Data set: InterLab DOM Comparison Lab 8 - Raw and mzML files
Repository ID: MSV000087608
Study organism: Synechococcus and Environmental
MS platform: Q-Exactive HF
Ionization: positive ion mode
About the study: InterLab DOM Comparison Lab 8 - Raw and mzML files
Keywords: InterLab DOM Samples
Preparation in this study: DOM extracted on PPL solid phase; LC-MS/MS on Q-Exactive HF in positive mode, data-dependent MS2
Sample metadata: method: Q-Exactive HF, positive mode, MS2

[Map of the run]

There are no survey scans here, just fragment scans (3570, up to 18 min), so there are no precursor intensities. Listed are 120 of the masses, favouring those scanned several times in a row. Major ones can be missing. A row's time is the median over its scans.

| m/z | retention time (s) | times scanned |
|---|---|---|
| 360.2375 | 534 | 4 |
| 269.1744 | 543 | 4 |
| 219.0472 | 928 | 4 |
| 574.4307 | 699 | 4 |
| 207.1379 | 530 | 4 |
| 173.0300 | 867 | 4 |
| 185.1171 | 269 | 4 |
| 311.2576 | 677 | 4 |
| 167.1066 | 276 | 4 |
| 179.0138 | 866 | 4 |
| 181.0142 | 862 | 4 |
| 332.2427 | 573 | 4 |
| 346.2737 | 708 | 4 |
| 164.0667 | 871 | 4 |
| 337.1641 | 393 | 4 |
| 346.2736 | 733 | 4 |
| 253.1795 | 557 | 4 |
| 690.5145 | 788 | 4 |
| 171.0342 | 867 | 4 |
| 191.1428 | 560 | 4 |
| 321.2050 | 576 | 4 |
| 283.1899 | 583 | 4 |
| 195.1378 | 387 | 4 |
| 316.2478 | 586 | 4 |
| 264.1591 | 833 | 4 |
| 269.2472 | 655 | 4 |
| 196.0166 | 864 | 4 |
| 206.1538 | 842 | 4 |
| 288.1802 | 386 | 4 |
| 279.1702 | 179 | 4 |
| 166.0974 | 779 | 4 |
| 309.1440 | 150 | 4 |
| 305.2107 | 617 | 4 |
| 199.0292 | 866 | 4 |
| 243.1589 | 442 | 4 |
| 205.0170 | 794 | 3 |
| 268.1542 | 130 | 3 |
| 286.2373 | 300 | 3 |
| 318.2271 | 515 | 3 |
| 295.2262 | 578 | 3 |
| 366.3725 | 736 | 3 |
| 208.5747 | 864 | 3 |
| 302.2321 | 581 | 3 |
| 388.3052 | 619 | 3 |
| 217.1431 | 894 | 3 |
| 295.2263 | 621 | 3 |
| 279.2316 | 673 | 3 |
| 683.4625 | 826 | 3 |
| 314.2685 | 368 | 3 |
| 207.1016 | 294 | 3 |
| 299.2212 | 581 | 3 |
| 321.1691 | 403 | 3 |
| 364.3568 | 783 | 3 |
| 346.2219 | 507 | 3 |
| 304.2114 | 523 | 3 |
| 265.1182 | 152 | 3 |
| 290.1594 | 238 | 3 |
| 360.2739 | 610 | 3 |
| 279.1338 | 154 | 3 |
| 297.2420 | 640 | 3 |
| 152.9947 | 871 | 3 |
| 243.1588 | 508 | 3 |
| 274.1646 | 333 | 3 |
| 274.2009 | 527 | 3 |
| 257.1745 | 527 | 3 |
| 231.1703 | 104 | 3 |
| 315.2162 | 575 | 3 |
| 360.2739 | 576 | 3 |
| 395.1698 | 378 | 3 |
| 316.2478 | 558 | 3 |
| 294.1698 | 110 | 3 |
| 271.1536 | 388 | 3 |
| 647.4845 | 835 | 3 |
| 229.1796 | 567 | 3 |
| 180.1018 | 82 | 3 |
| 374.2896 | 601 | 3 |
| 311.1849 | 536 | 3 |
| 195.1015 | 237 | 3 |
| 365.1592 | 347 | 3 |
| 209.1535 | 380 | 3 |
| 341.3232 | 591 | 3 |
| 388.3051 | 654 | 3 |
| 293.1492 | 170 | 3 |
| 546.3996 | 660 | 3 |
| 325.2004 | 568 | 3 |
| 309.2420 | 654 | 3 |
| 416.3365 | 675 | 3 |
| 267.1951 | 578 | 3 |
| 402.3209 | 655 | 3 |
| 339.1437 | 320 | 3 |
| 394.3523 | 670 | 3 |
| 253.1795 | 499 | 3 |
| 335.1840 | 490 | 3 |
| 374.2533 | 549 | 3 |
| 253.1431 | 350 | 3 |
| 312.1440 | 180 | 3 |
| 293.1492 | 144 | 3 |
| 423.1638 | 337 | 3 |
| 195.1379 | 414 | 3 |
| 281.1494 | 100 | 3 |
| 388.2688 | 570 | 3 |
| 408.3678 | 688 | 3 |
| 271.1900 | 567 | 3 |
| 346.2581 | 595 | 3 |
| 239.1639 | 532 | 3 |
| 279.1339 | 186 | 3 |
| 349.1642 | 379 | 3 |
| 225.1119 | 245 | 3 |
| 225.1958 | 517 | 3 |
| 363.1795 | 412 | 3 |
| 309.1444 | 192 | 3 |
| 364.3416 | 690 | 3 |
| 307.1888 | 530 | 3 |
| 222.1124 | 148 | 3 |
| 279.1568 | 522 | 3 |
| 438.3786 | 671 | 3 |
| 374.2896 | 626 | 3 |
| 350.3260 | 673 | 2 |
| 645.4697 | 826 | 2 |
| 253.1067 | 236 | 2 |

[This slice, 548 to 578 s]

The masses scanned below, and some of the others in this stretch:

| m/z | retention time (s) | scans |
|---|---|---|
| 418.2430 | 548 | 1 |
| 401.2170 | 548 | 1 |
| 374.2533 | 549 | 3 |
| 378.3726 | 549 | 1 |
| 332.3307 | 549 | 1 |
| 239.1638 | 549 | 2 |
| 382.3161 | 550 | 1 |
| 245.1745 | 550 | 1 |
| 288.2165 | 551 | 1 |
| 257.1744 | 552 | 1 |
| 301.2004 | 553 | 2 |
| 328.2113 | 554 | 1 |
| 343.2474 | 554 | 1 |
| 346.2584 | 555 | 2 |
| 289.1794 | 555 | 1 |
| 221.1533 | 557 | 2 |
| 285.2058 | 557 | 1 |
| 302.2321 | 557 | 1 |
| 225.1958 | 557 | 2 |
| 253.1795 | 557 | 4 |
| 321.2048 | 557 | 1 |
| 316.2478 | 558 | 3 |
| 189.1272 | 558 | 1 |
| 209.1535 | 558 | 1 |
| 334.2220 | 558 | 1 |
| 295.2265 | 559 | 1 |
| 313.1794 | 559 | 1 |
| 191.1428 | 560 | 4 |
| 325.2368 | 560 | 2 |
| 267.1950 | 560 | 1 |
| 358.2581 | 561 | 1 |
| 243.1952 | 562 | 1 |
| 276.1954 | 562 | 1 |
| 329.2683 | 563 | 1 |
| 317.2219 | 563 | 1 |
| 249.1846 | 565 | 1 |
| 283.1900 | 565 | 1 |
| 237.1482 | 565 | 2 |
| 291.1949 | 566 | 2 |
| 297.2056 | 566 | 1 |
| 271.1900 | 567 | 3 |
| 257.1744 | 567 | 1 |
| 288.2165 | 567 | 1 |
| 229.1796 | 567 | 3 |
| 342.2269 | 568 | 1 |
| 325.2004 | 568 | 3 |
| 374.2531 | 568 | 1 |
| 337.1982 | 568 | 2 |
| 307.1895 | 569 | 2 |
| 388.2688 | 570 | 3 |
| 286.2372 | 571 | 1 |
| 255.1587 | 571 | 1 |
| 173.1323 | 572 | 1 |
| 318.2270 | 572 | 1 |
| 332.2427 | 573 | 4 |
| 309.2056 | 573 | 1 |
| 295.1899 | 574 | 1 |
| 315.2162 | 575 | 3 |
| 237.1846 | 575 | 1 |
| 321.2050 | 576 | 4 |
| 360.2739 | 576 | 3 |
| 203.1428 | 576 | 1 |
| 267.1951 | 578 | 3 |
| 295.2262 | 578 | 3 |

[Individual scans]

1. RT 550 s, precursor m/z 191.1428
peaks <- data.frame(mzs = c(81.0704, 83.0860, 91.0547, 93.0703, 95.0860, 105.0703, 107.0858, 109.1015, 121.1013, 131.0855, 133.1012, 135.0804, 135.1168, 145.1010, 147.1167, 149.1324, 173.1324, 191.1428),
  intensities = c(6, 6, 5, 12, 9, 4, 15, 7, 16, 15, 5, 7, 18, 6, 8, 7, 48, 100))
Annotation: The ion is C13H19O+.
Annotated peaks:
  81.0704: C6H9+
  83.0860: C6H11+
  91.0547: C7H7+
  93.0703: C7H9+ (C6H10O lost)
  95.0860: C7H11+ (C6H8O lost)
  105.0703: C8H9+ (C5H10O lost)
  107.0858: C8H11+ (C5H8O lost)
  109.1015: C8H13+ (C5H6O lost)
  121.1013: C9H13+ (C4H6O lost)
  131.0855: C10H11+ (C3H8O lost)
  133.1012: C10H13+ (C3H6O lost)
  135.0804: C9H11O+ (C4H8 lost)
  135.1168: C10H15+ (C3H4O lost)
  145.1010: C11H13+ (C2H6O lost)
  147.1167: C11H15+ (C2H4O lost)
  149.1324: C11H17+ (C2H2O lost)
  173.1324: C13H17+ (H2O lost)
  191.1428: C13H19O+ (precursor)

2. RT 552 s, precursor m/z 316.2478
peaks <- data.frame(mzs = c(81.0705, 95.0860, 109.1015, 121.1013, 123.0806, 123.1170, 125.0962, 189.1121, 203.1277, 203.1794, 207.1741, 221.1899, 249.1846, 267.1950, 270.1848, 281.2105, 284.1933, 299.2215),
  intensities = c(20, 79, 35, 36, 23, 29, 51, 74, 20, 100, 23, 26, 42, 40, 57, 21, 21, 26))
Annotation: The ion is C17H34NO4+.
Annotated peaks:
  81.0705: C6H9+
  95.0860: C7H11+
  109.1015: C8H13+
  121.1013: C9H13+
  123.0806: C8H11O+
  123.1170: C9H15+
  125.0962: C8H13O+
  189.1121: C9H17O4+
  203.1277: C10H19O4+
  203.1794: C15H23+
  207.1741: C14H23O+
  221.1899: C15H25O+
  249.1846: C16H25O2+
  267.1950: C16H27O3+
  281.2105: C17H29O3+ (H2O + NH3 lost)
  299.2215: C17H31O4+ (NH3 lost)

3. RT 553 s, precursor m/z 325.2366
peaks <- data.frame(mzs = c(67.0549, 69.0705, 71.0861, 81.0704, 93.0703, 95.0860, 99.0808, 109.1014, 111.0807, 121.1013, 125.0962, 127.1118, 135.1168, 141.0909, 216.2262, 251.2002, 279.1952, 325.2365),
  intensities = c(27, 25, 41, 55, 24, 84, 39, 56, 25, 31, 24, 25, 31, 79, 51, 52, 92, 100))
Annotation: The ion is C19H33O4+.
Annotated peaks:
  67.0549: C5H7+
  69.0705: C5H9+
  71.0861: C5H11+
  81.0704: C6H9+
  93.0703: C7H9+
  95.0860: C7H11+
  99.0808: C6H11O+
  109.1014: C8H13+
  111.0807: C7H11O+
  121.1013: C9H13+
  125.0962: C8H13O+
  127.1118: C8H15O+
  135.1168: C10H15+
  141.0909: C8H13O2+
  251.2002: C16H27O2+ (C3H6O2 lost)
  279.1952: C17H27O3+ (C2H6O lost)
  325.2365: C19H33O4+ (precursor)

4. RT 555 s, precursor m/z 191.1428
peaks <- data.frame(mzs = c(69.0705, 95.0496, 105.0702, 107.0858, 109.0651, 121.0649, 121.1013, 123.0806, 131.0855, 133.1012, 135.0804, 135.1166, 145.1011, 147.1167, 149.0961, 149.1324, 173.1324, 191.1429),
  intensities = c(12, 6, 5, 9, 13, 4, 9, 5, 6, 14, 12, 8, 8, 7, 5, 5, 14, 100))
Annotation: The ion is C13H19O+.
Annotated peaks:
  69.0705: C5H9+
  95.0496: C6H7O+ (C7H12 lost)
  105.0702: C8H9+ (C5H10O lost)
  107.0858: C8H11+ (C5H8O lost)
  109.0651: C7H9O+ (C6H10 lost)
  121.0649: C8H9O+ (C5H10 lost)
  121.1013: C9H13+ (C4H6O lost)
  123.0806: C8H11O+ (C5H8 lost)
  131.0855: C10H11+ (C3H8O lost)
  133.1012: C10H13+ (C3H6O lost)
  135.0804: C9H11O+ (C4H8 lost)
  135.1166: C10H15+ (C3H4O lost)
  145.1011: C11H13+ (C2H6O lost)
  147.1167: C11H15+ (C2H4O lost)
  149.0961: C10H13O+ (C3H6 lost)
  149.1324: C11H17+ (C2H2O lost)
  173.1324: C13H17+ (H2O lost)
  191.1429: C13H19O+ (precursor)

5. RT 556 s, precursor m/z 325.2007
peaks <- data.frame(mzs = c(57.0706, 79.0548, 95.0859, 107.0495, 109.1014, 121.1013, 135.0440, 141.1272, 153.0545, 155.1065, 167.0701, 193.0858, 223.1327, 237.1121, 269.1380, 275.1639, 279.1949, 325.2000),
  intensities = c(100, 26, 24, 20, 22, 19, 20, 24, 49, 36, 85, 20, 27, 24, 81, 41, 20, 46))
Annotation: C18H29O5+; most likely C18H28O5 as [M+H]+. No structure assigned.
Annotated peaks:
  57.0706: C4H9+
  79.0548: C6H7+
  95.0859: C7H11+
  107.0495: C7H7O+
  109.1014: C8H13+
  121.1013: C9H13+
  135.0440: C8H7O2+
  141.1272: C9H17O+
  153.0545: C8H9O3+
  155.1065: C9H15O2+
  167.0701: C9H11O3+
  193.0858: C11H13O3+
  223.1327: C13H19O3+
  237.1121: C13H17O4+ (C5H12O lost)
  269.1380: C14H21O5+ (C4H8 lost)
  275.1639: C17H23O3+
  279.1949: C17H27O3+ (CH2O2 lost)
  325.2000: C18H29O5+ (precursor)

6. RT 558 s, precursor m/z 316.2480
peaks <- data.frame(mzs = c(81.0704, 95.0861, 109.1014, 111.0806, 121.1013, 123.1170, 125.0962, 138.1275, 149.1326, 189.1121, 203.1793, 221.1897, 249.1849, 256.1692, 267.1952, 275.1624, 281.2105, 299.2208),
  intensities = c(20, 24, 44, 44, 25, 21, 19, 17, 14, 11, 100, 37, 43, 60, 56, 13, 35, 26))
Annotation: C17H34NO4+; most likely C17H30O4 as [M+NH4]+. No structure assigned.
Annotated peaks:
  81.0704: C6H9+
  95.0861: C7H11+
  109.1014: C8H13+
  111.0806: C7H11O+
  121.1013: C9H13+
  123.1170: C9H15+
  125.0962: C8H13O+
  149.1326: C11H17+
  189.1121: C9H17O4+
  203.1793: C15H23+
  221.1897: C15H25O+
  249.1849: C16H25O2+
  267.1952: C16H27O3+

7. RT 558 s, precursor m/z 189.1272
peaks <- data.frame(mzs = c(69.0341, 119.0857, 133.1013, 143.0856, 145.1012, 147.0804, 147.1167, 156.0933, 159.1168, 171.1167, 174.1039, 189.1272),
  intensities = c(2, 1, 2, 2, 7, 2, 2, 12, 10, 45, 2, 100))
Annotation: The ion is C13H17O+.
Annotated peaks:
  69.0341: C4H5O+
  145.1012: C11H13+ (C2H4O lost)
  147.1167: C11H15+ (C2H2O lost)
  156.0933: C12H12+•
  159.1168: C12H15+ (CH2O lost)
  171.1167: C13H15+ (H2O lost)
  189.1272: C13H17O+ (precursor)

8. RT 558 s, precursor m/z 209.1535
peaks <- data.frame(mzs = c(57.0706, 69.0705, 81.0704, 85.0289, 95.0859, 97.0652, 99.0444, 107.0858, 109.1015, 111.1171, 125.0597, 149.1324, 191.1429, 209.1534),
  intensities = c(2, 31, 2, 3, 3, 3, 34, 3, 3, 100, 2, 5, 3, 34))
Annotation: The ion is C13H21O2+.
Annotated peaks:
  69.0705: C5H9+
  99.0444: C5H7O2+
  111.1171: C8H15+ (C5H6O2 lost)
  149.1324: C11H17+ (C2H4O2 lost)
  209.1534: C13H21O2+ (precursor)

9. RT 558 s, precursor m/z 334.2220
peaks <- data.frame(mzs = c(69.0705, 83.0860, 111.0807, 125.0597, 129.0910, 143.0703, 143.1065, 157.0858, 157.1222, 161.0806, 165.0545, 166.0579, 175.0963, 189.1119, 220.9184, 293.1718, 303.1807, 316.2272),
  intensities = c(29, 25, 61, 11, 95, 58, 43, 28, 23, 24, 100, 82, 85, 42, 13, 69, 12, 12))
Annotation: C16H32NO6+; most likely C16H28O6 as [M+NH4]+. No structure assigned.
Annotated peaks:
  69.0705: C5H9+
  83.0860: C6H11+
  111.0807: C7H11O+
  125.0597: C7H9O2+
  129.0910: C7H13O2+
  143.0703: C7H11O3+
  143.1065: C8H15O2+
  157.0858: C8H13O3+
  157.1222: C9H17O2+
  161.0806: C7H13O4+
  165.0545: C9H9O3+
  175.0963: C8H15O4+
  189.1119: C9H17O4+
  303.1807: C15H27O6+ (CH5N lost)

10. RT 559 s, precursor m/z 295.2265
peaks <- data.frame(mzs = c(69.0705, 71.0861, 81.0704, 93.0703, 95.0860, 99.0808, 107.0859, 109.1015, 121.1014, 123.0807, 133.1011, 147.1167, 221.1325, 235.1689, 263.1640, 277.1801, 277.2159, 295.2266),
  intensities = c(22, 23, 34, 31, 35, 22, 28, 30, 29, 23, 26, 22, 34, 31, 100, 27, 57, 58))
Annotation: The ion is C18H31O3+.
Annotated peaks:
  69.0705: C5H9+
  71.0861: C5H11+
  81.0704: C6H9+
  93.0703: C7H9+
  95.0860: C7H11+
  99.0808: C6H11O+
  107.0859: C8H11+
  109.1015: C8H13+
  121.1014: C9H13+
  123.0807: C8H11O+
  133.1011: C10H13+
  147.1167: C11H15+
  235.1689: C15H23O2+ (C3H8O lost)
  277.2159: C18H29O2+ (H2O lost)
  295.2266: C18H31O3+ (precursor)

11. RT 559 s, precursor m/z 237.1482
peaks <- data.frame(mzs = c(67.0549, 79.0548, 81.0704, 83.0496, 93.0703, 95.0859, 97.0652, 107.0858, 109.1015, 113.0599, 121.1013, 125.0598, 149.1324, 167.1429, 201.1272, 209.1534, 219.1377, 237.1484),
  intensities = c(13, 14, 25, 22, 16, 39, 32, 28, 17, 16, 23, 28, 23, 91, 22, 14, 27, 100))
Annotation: The ion is C14H21O3+.
Annotated peaks:
  67.0549: C5H7+
  79.0548: C6H7+
  81.0704: C6H9+
  83.0496: C5H7O+
  93.0703: C7H9+
  95.0859: C7H11+
  97.0652: C6H9O+
  107.0858: C8H11+
  109.1015: C8H13+
  113.0599: C6H9O2+
  121.1013: C9H13+
  125.0598: C7H9O2+
  149.1324: C11H17+ (C3H4O3 lost)
  167.1429: C11H19O+ (C3H2O2 lost)
  201.1272: C14H17O+ (2 H2O lost)
  209.1534: C13H21O2+ (CO lost)
  219.1377: C14H19O2+ (H2O lost)
  237.1484: C14H21O3+ (precursor)

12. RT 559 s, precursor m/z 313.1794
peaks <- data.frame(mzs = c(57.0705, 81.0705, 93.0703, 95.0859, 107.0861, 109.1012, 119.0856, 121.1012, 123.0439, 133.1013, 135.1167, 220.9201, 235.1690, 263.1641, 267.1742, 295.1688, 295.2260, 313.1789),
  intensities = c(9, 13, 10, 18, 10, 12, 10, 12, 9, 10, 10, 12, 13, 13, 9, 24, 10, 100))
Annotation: The ion is C20H25O3+.
Annotated peaks:
  57.0705: C4H9+
  81.0705: C6H9+
  93.0703: C7H9+
  95.0859: C7H11+
  107.0861: C8H11+
  109.1012: C8H13+
  119.0856: C9H11+
  121.1012: C9H13+
  123.0439: C7H7O2+
  133.1013: C10H13+
  135.1167: C10H15+
  263.1641: C16H23O3+ (C4H2 lost)
  267.1742: C19H23O+ (CH2O2 lost)
  295.1688: C20H23O2+ (H2O lost)
  313.1789: C20H25O3+ (precursor)

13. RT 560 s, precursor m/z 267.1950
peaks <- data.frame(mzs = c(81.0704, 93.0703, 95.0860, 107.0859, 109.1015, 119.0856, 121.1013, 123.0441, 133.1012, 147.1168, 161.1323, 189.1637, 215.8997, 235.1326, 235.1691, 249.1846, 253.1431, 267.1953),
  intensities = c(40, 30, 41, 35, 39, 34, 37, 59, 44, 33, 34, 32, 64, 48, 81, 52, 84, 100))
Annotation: The ion is C16H27O3+.
Annotated peaks:
  81.0704: C6H9+
  93.0703: C7H9+
  95.0860: C7H11+
  107.0859: C8H11+
  109.1015: C8H13+
  119.0856: C9H11+
  121.1013: C9H13+
  123.0441: C7H7O2+
  133.1012: C10H13+
  147.1168: C11H15+
  161.1323: C12H17+
  189.1637: C14H21+ (C2H6O3 lost)
  235.1691: C15H23O2+ (CH4O lost)
  249.1846: C16H25O2+ (H2O lost)
  267.1953: C16H27O3+ (precursor)

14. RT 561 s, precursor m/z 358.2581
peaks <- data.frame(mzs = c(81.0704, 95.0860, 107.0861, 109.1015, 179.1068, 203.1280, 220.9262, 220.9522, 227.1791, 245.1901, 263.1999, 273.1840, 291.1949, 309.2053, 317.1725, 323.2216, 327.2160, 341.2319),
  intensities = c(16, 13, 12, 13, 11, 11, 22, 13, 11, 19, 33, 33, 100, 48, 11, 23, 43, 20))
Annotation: C19H36NO5+; most likely C19H32O5 as [M+NH4]+. No structure assigned.
Annotated peaks:
  81.0704: C6H9+
  95.0860: C7H11+
  107.0861: C8H11+
  109.1015: C8H13+
  179.1068: C11H15O2+
  203.1280: C10H19O4+
  227.1791: C17H23+
  245.1901: C17H25O+
  263.1999: C17H27O2+
  291.1949: C18H27O3+
  323.2216: C19H31O4+ (H2O + NH3 lost)
  341.2319: C19H33O5+ (NH3 lost)

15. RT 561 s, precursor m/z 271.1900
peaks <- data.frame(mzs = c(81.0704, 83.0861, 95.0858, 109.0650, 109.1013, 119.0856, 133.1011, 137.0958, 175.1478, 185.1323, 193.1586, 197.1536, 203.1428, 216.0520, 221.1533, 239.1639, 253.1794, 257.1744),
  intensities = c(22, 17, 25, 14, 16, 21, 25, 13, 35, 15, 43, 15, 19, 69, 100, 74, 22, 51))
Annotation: Tentatively the lipid FA 14:2;O2 methyl ester (C15H26O4, [M+H]+).
Annotated peaks:
  81.0704: C6H9+
  83.0861: C6H11+
  95.0858: C7H11+
  109.0650: C7H9O+
  109.1013: C8H13+
  119.0856: C9H11+
  133.1011: C10H13+
  137.0958: C9H13O+
  175.1478: C13H19+
  185.1323: C14H17+
  193.1586: C13H21O+ (C2H6O3 lost)
  197.1536: C12H21O2+ (C3H6O2 lost)
  203.1428: C14H19O+
  221.1533: C14H21O2+
  239.1639: C14H23O3+ (CH4O lost)
  253.1794: C15H25O3+ (H2O lost)
  257.1744: C14H25O4+ (CH2 lost)

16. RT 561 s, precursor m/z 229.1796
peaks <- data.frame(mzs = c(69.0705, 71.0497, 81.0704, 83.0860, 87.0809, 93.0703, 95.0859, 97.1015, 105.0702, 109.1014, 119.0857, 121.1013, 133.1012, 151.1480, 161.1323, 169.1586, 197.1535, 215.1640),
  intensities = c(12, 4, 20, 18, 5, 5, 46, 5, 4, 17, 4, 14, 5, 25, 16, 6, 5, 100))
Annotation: C13H25O3+; most likely C13H24O3 as [M+H]+. No structure assigned.
Annotated peaks:
  69.0705: C5H9+
  71.0497: C4H7O+
  81.0704: C6H9+
  83.0860: C6H11+
  87.0809: C5H11O+
  93.0703: C7H9+
  95.0859: C7H11+
  97.1015: C7H13+
  105.0702: C8H9+
  109.1014: C8H13+
  119.0857: C9H11+
  121.1013: C9H13+
  133.1012: C10H13+
  151.1480: C11H19+ (C2H6O3 lost)
  161.1323: C12H17+
  169.1586: C11H21O+ (C2H4O2 lost)
  197.1535: C12H21O2+ (CH4O lost)
  215.1640: C12H23O3+ (CH2 lost)

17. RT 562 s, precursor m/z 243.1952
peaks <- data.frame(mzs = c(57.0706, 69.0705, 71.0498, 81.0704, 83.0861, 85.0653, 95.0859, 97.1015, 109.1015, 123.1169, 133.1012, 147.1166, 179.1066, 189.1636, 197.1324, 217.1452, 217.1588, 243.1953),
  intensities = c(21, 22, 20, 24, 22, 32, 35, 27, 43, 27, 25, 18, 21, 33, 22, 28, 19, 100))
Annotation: C14H27O3+; most likely C14H26O3 as [M+H]+. No structure assigned.
Annotated peaks:
  57.0706: C4H9+
  69.0705: C5H9+
  71.0498: C4H7O+
  81.0704: C6H9+
  83.0861: C6H11+
  85.0653: C5H9O+
  95.0859: C7H11+
  97.1015: C7H13+
  109.1015: C8H13+
  123.1169: C9H15+
  133.1012: C10H13+
  147.1166: C11H15+
  189.1636: C14H21+ (3 H2O lost)
  243.1953: C14H27O3+ (precursor)

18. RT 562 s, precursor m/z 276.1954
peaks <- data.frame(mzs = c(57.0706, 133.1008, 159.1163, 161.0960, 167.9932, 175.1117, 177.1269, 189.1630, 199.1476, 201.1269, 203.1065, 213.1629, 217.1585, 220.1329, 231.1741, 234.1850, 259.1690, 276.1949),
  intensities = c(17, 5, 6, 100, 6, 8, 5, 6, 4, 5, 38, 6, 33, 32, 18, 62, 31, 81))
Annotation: C17H26NO2+; most likely C17H25NO2 as [M+H]+. No structure assigned.
Annotated peaks:
  57.0706: C4H9+
  133.1008: C10H13+
  159.1163: C12H15+
  161.0960: C11H13O+
  175.1117: C12H15O+
  177.1269: C12H17O+ (C5H9NO lost)
  199.1476: C15H19+ (C2H7NO2 lost)
  201.1269: C14H17O+ (C3H9NO lost)
  203.1065: C13H15O2+ (C4H11N lost)
  217.1585: C15H21O+ (C2H5NO lost)
  220.1329: C13H18NO2+ (C4H8 lost)
  231.1741: C16H23O+ (CH3NO lost)
  234.1850: C15H24NO+ (C2H2O lost)
  259.1690: C17H23O2+ (NH3 lost)
  276.1949: C17H26NO2+ (precursor)

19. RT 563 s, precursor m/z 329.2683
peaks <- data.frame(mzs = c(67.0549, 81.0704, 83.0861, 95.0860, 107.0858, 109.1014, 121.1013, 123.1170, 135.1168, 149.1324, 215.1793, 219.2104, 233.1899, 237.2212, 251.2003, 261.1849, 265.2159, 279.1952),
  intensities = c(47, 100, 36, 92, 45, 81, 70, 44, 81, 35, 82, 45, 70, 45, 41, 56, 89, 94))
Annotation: The ion is C19H37O4+.
Annotated peaks:
  67.0549: C5H7+
  81.0704: C6H9+
  83.0861: C6H11+
  95.0860: C7H11+
  107.0858: C8H11+
  109.1014: C8H13+
  121.1013: C9H13+
  123.1170: C9H15+
  135.1168: C10H15+
  149.1324: C11H17+
  215.1793: C16H23+
  219.2104: C16H27+
  233.1899: C16H25O+
  237.2212: C16H29O+ (C3H8O3 lost)
  251.2003: C16H27O2+
  265.2159: C17H29O2+

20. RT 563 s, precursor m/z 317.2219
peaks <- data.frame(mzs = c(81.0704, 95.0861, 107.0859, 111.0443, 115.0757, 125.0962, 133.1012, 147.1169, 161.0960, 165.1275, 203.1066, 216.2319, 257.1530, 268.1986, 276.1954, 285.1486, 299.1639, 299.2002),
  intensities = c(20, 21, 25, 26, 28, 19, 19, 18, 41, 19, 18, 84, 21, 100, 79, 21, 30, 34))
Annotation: The ion is C19H29N2O2+. This ion alone may not settle the call.
Annotated peaks:
  81.0704: C6H9+
  95.0861: C7H11+
  107.0859: C8H11+
  111.0443: C6H7O2+
  115.0757: C6H11O2+
  125.0962: C8H13O+
  133.1012: C10H13+
  147.1169: C11H15+
  161.0960: C11H13O+
  165.1275: C11H17O+
  203.1066: C13H15O2+
  276.1954: C17H26NO2+ (C2H3N lost)

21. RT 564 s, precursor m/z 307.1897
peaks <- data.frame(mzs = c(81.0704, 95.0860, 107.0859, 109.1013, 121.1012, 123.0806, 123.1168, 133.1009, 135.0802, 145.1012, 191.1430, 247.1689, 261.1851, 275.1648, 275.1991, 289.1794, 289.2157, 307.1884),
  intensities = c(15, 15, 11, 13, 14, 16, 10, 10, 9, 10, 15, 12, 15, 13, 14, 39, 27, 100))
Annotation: Elutes with scan 5, and the two masses fit one molecule, C18H28O5, as [M+H]+ there and [M+H-H2O]+ here. From this scan alone: Neutral losses: H2O to 289.1794, CH4O to 275.1648, CH2O2 to 261.1851, C2H4O2 to 247.1689. Low-mass fragments fit 145.1012 C11H13+, 135.0802 C9H11O+, 133.1009 C10H13+, 123.1168 C9H15+, 123.0806 C8H11O+, 121.1012 C9H13+, 109.1013 C8H13+, 107.0859 C8H11+, 95.0860 C7H11+, 81.0704 C6H9+.

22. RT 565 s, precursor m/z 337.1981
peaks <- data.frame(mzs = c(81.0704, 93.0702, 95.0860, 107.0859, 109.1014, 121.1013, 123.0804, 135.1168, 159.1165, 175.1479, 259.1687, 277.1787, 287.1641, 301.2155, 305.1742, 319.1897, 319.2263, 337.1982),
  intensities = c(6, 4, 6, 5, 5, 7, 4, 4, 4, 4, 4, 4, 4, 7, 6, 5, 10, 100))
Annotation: Best ion formula, uncertain: C17H30NaO5+.
Annotated peaks:
  81.0704: C6H9+
  93.0702: C7H9+
  95.0860: C7H11+
  107.0859: C8H11+
  109.1014: C8H13+
  121.1013: C9H13+
  123.0804: C8H11O+
  135.1168: C10H15+
  159.1165: C12H15+
  175.1479: C13H19+
  259.1687: C17H23O2+
  277.1787: C15H26NaO3+ (C2H4O2 lost)
  337.1982: C17H30NaO5+ (precursor)

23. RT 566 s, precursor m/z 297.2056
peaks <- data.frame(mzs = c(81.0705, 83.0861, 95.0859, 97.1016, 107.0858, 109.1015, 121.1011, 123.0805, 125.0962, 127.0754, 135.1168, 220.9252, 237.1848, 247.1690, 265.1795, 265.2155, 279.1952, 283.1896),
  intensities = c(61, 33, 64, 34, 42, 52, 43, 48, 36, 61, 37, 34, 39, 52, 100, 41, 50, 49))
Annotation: The ion is C17H29O4+.
Annotated peaks:
  81.0705: C6H9+
  83.0861: C6H11+
  95.0859: C7H11+
  97.1016: C7H13+
  107.0858: C8H11+
  109.1015: C8H13+
  121.1011: C9H13+
  123.0805: C8H11O+
  125.0962: C8H13O+
  127.0754: C7H11O2+
  135.1168: C10H15+
  237.1848: C15H25O2+ (C2H4O2 lost)
  247.1690: C16H23O2+
  265.1795: C16H25O3+ (CH4O lost)
  279.1952: C17H27O3+ (H2O lost)

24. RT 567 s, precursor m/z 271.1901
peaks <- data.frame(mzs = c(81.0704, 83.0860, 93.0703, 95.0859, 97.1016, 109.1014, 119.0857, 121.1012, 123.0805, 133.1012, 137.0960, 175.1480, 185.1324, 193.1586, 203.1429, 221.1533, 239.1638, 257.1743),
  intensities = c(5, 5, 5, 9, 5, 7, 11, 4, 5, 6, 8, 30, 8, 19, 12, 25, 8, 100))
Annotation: Tentatively the lipid FA 14:2;O2 methyl ester (C15H26O4, [M+H]+).
Annotated peaks:
  81.0704: C6H9+
  83.0860: C6H11+
  93.0703: C7H9+
  95.0859: C7H11+
  97.1016: C7H13+
  109.1014: C8H13+
  119.0857: C9H11+
  121.1012: C9H13+
  123.0805: C8H11O+
  133.1012: C10H13+
  137.0960: C9H13O+
  175.1480: C13H19+
  185.1324: C14H17+
  193.1586: C13H21O+ (C2H6O3 lost)
  203.1429: C14H19O+
  221.1533: C14H21O2+
  239.1638: C14H23O3+ (CH4O lost)
  257.1743: C14H25O4+ (CH2 lost)

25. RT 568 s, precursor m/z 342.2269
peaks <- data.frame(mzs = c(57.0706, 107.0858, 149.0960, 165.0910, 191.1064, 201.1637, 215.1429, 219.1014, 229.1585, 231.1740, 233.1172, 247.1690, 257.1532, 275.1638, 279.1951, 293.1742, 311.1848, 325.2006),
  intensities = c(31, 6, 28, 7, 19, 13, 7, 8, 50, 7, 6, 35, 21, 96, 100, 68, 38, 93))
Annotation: Elutes with scan 5, and the two masses fit one molecule, C18H28O5, as [M+H]+ there and [M+NH4]+ here. That would make the ion C18H32NO5+.
Annotated peaks:
  57.0706: C4H9+
  107.0858: C8H11+
  149.0960: C10H13O+
  165.0910: C10H13O2+
  201.1637: C15H21+
  215.1429: C15H19O+
  229.1585: C16H21O+
  231.1740: C16H23O+
  247.1690: C16H23O2+
  257.1532: C17H21O2+
  275.1638: C17H23O3+
  279.1951: C17H27O3+ (CH5NO2 lost)
  293.1742: C17H25O4+
  311.1848: C17H27O5+ (CH5N lost)
  325.2006: C18H29O5+ (NH3 lost)

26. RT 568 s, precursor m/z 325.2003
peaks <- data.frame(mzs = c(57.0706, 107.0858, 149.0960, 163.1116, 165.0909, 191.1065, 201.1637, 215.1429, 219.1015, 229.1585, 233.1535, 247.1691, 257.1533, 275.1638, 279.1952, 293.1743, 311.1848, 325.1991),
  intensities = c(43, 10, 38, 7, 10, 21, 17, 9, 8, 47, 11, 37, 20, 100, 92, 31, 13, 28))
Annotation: The ion is C18H29O5+.
Annotated peaks:
  57.0706: C4H9+
  107.0858: C8H11+
  149.0960: C10H13O+
  163.1116: C11H15O+
  165.0909: C10H13O2+
  191.1065: C12H15O2+
  201.1637: C15H21+
  215.1429: C15H19O+
  229.1585: C16H21O+
  233.1535: C15H21O2+ (C3H8O3 lost)
  247.1691: C16H23O2+ (C2H6O3 lost)
  257.1533: C17H21O2+
  275.1638: C17H23O3+
  279.1952: C17H27O3+ (CH2O2 lost)
  293.1743: C17H25O4+ (CH4O lost)
  311.1848: C17H27O5+ (CH2 lost)
  325.1991: C18H29O5+ (precursor)

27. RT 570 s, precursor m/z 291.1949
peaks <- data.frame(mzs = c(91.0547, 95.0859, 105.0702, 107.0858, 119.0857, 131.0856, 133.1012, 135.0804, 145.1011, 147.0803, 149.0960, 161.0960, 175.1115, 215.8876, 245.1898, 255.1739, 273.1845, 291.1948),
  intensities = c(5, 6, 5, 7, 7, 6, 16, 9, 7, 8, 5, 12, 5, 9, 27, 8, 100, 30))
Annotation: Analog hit: Prostaglandin A1 | CCCCCC(O)C=CC1C=CC(=O)C1CCCCCCC(=O)O | [M+H-H2O]+ | delta -28.0313 | -C2H4. Ion formula C18H27O3+. The link is tentative.
Annotated peaks:
  91.0547: C7H7+
  95.0859: C7H11+
  105.0702: C8H9+
  107.0858: C8H11+
  119.0857: C9H11+
  131.0856: C10H11+
  133.1012: C10H13+
  135.0804: C9H11O+
  145.1011: C11H13+
  147.0803: C10H11O+
  161.0960: C11H13O+
  175.1115: C12H15O+
  245.1898: C17H25O+ (CH2O2 lost)
  255.1739: C18H23O+ (2 H2O lost)
  273.1845: C18H25O2+ (H2O lost)
  291.1948: C18H27O3+ (precursor)

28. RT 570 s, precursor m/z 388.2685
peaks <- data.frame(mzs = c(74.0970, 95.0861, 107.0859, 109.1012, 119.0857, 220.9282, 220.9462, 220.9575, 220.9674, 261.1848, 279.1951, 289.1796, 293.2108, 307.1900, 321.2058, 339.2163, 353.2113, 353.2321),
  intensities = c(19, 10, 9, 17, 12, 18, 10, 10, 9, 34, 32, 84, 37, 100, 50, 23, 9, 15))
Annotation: C20H38NO6+; most likely C20H34O6 as [M+NH4]+. No structure assigned.
Annotated peaks:
  95.0861: C7H11+
  107.0859: C8H11+
  109.1012: C8H13+
  119.0857: C9H11+
  261.1848: C17H25O2+
  279.1951: C17H27O3+
  289.1796: C18H25O3+
  293.2108: C18H29O3+
  307.1900: C18H27O4+
  321.2058: C19H29O4+
  339.2163: C19H31O5+
  353.2321: C20H33O5+ (H2O + NH3 lost)

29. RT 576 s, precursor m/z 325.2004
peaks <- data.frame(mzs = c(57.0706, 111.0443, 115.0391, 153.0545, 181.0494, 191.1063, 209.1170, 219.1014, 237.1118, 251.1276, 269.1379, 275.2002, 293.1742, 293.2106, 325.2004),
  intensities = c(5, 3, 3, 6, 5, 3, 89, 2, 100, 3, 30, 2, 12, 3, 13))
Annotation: C18H29O5+; most likely C18H28O5 as [M+H]+. No structure assigned.
Annotated peaks:
  57.0706: C4H9+
  153.0545: C8H9O3+
  181.0494: C9H9O4+
  209.1170: C12H17O3+
  237.1118: C13H17O4+ (C5H12O lost)
  269.1379: C14H21O5+ (C4H8 lost)
  293.1742: C17H25O4+ (CH4O lost)
  325.2004: C18H29O5+ (precursor)

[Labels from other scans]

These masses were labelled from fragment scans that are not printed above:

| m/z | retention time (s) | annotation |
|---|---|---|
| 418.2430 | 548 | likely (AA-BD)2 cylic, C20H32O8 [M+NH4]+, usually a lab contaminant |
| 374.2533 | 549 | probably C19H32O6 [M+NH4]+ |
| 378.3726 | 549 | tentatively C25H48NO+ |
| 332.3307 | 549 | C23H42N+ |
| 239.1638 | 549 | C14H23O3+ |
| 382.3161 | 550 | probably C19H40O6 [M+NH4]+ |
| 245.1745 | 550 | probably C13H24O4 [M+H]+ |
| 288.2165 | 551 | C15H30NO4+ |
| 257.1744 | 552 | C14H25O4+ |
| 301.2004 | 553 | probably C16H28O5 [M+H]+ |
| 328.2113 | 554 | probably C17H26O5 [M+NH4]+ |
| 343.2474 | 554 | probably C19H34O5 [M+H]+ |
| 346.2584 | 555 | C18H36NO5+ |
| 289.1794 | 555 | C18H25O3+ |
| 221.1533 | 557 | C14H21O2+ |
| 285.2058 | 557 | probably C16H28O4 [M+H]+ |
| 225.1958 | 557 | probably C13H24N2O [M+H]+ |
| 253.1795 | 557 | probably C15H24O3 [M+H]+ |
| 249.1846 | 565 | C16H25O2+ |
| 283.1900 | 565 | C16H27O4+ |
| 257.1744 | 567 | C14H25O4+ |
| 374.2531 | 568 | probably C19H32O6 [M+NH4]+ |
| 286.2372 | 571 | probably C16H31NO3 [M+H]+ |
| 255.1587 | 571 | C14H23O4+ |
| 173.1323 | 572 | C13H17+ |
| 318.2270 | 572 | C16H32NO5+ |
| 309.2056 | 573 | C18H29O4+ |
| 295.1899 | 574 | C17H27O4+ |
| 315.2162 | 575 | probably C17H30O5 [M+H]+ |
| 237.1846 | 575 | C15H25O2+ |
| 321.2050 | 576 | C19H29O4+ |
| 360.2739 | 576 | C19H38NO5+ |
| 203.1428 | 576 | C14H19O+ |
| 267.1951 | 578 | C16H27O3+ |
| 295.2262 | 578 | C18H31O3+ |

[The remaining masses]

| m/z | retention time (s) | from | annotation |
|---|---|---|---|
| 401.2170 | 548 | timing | probably [M+H]+ of the molecule that gives 418.2430 (likely (AA-BD)2 cylic), usually a lab contaminant |
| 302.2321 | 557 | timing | probably [M+NH4]+ of the molecule that gives 285.2058 (C16H28O4) |
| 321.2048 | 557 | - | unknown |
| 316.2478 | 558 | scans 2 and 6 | probably C17H30O4 [M+NH4]+ |
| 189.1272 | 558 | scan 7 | C13H17O+ |
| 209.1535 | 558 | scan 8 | C13H21O2+ |
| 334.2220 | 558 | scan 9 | probably C16H28O6 [M+NH4]+ |
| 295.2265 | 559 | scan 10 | C18H31O3+ |
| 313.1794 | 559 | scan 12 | C20H25O3+ |
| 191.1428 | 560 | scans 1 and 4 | C13H19O+ |
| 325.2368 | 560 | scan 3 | C19H33O4+ |
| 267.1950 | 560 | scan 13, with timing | probably [M+H-H2O]+ of the molecule that gives 285.2058 (C16H28O4) |
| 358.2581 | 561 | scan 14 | probably C19H32O5 [M+NH4]+ |
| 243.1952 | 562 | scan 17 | probably C14H26O3 [M+H]+ |
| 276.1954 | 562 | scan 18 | probably C17H25NO2 [M+H]+ |
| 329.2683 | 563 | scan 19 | C19H37O4+ |
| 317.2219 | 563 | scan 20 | probably C19H29N2O2+ |
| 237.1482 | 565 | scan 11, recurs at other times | C14H21O3+ (perhaps background, or a peak's tail) |
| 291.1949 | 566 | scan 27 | C18H27O3+ |
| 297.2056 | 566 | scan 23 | C17H29O4+ |
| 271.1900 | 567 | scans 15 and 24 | tentatively FA 14:2;O2 methyl ester, C15H26O4 [M+H]+ |
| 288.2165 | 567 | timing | probably [M+NH4]+ of the molecule that gives 271.1900 (tentatively FA 14:2;O2 methyl ester) |
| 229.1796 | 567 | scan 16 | probably C13H24O3 [M+H]+ |
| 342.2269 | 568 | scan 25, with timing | probably [M+NH4]+ of the molecule that gives 325.2004 (C18H28O5) |
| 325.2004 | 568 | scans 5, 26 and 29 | probably C18H28O5 [M+H]+ |
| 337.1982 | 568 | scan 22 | tentatively C17H30NaO5+ |
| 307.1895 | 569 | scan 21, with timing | probably [M+H-H2O]+ of the molecule that gives 325.2004 (C18H28O5) |
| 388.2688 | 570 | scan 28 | probably C20H34O6 [M+NH4]+ |
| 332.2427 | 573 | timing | probably [M+NH4]+ of the molecule that gives 315.2162 (C17H30O5) |

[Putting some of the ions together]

- At 548 s, 2 masses probably come from one molecule, likely (AA-BD)2 cylic (C20H32O8), usually a lab contaminant: 418.2430 [M+NH4]+ and 401.2170 [M+H]+.
- At 557 s, 3 masses probably come from one molecule, C16H28O4: 285.2058 [M+H]+, 302.2321 [M+NH4]+ and 267.1950 [M+H-H2O]+.
- At 567 s, 2 masses probably come from one molecule, tentatively FA 14:2;O2 methyl ester (C15H26O4): 271.1900 [M+H]+ and 288.2165 [M+NH4]+.
- At 568 s, 3 masses probably come from one molecule, C18H28O5: 325.2004 [M+H]+, 342.2269 [M+NH4]+ and 307.1895 [M+H-H2O]+.
- At 575 s, 2 masses probably come from one molecule, C17H30O5: 315.2162 [M+H]+ and 332.2427 [M+NH4]+.